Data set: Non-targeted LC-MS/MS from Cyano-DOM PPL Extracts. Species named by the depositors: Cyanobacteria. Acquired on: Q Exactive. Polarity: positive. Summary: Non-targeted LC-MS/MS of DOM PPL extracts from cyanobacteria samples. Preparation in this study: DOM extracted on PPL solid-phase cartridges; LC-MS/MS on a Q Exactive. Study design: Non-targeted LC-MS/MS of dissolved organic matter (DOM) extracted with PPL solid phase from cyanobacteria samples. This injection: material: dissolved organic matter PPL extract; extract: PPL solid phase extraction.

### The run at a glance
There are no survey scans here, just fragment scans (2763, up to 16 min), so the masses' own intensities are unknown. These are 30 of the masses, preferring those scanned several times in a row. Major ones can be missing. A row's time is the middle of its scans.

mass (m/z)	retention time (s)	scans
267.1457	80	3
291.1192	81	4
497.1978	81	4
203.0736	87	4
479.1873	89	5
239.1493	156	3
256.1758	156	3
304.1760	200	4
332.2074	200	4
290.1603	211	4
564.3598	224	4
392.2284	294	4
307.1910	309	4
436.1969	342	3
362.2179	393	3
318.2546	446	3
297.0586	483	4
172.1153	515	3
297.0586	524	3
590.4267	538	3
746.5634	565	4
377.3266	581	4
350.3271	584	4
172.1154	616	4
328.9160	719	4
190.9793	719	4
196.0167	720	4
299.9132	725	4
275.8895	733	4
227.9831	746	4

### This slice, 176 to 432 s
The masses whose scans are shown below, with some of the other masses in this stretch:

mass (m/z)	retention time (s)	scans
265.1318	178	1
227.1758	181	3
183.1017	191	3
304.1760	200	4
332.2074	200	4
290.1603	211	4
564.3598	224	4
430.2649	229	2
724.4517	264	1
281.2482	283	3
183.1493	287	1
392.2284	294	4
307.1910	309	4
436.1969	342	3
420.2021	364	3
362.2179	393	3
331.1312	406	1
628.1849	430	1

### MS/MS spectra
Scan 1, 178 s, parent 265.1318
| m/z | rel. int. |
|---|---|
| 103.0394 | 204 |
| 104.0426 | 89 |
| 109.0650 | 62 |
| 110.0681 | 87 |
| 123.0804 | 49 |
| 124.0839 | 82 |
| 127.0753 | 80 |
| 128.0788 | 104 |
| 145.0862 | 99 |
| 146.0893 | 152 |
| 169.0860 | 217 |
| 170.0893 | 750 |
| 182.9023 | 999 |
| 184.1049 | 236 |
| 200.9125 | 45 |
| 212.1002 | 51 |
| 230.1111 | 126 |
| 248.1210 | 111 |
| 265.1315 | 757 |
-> By mass alone: 145.0862 C7H13O3+, 109.0650 C7H9O+, 103.0394 C4H7O3+.

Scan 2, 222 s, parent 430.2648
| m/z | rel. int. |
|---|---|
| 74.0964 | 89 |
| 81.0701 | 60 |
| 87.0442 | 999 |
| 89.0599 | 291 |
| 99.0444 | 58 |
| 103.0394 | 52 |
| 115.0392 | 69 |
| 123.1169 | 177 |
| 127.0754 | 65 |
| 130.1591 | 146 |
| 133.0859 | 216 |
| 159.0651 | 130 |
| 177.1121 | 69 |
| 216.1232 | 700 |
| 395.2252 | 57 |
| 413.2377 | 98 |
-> Composition C18H40NO10+; not identified further. Likely class: Carboxylic acids and derivatives. A better scan would help confirm this.
Assigned peaks: m/z 413.2377 C18H37O10+ (loss of NH3); m/z 216.1232 C10H18NO4+; m/z 177.1121 C8H17O4+; m/z 159.0651 C7H11O4+; m/z 133.0859 C6H13O3+; m/z 127.0754 C7H11O2+; m/z 123.1169 C9H15+; m/z 115.0392 C5H7O3+; m/z 103.0394 C4H7O3+; m/z 99.0444 C5H7O2+; m/z 89.0599 C4H9O2+; m/z 87.0442 C4H7O2+; m/z 81.0701 C6H9+

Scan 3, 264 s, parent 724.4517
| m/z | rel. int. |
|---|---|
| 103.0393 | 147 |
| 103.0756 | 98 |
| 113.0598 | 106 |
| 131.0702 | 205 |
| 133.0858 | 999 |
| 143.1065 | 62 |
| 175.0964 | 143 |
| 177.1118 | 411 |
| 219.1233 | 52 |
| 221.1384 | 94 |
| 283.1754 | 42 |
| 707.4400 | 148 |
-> By mass alone: 113.0598 C6H9O2+, 103.0756 C5H11O2+, 103.0393 C4H7O3+.

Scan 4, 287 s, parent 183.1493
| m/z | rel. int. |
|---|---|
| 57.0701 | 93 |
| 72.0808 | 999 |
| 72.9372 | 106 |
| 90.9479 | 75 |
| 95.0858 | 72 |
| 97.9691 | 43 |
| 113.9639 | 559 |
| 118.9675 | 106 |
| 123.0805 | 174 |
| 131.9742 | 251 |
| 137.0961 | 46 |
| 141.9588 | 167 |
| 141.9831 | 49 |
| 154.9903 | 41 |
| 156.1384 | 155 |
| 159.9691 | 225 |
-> Likely formula C10H18N2O ([M+H]+, ion C10H19N2O+). Some main peaks are unassigned, so the spectrum may be mixed.

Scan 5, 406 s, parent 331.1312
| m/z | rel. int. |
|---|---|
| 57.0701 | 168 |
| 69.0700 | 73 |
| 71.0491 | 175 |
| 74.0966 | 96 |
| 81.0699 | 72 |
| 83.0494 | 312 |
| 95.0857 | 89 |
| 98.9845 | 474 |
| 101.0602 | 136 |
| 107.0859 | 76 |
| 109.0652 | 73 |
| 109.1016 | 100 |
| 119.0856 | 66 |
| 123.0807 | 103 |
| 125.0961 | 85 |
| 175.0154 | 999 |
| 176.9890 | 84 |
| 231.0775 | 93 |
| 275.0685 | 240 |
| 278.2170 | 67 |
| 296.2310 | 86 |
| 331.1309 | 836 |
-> Tentative composition C12H24N2NaO5S+. The call may need more than this one scan.
Assigned peaks: m/z 331.1309 C12H24N2NaO5S+ precursor; m/z 275.0685 C8H16N2NaO5S+ (loss of C4H8); m/z 231.0775 C7H16N2NaO3S+; m/z 125.0961 C8H13O+; m/z 123.0807 C8H11O+; m/z 119.0856 C9H11+; m/z 109.1016 C8H13+; m/z 109.0652 C7H9O+; m/z 107.0859 C8H11+; m/z 101.0602 C5H9O2+; m/z 95.0857 C7H11+; m/z 83.0494 C5H7O+; m/z 81.0699 C6H9+; m/z 74.0966 C4H12N+; m/z 71.0491 C4H7O+; m/z 69.0700 C5H9+; m/z 57.0701 C4H9+

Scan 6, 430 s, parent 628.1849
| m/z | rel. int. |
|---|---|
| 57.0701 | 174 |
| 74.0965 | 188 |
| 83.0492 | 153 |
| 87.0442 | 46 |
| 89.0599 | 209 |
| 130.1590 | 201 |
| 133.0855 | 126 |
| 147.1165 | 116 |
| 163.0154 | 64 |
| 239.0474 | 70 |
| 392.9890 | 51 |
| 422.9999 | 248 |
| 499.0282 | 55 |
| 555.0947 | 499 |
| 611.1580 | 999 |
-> Precursor loses NH3 to 611.1580. By mass alone: 147.1165 C11H15+, 130.1590 C8H20N+, 89.0599 C4H9O2+, 74.0965 C4H12N+, 57.0701 C4H9+. Formula candidates: C34H31ClN3O7+ 0.08.

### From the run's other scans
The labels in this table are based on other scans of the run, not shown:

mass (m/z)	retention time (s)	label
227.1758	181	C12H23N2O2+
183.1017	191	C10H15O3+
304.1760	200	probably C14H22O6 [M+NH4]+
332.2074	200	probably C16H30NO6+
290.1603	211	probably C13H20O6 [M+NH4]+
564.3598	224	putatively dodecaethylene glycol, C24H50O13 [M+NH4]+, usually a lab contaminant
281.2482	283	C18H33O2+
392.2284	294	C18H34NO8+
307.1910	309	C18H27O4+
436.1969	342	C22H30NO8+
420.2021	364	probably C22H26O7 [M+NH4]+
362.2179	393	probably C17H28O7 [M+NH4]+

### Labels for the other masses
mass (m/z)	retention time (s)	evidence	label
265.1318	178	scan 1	unassigned
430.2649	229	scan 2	probably C18H40NO10+, in a PEG-type series, so probably a contaminant
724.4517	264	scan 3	unassigned
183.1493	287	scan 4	probably C10H18N2O [M+H]+ (the spectrum may be mixed)
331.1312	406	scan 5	tentatively C12H24N2NaO5S+
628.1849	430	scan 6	unassigned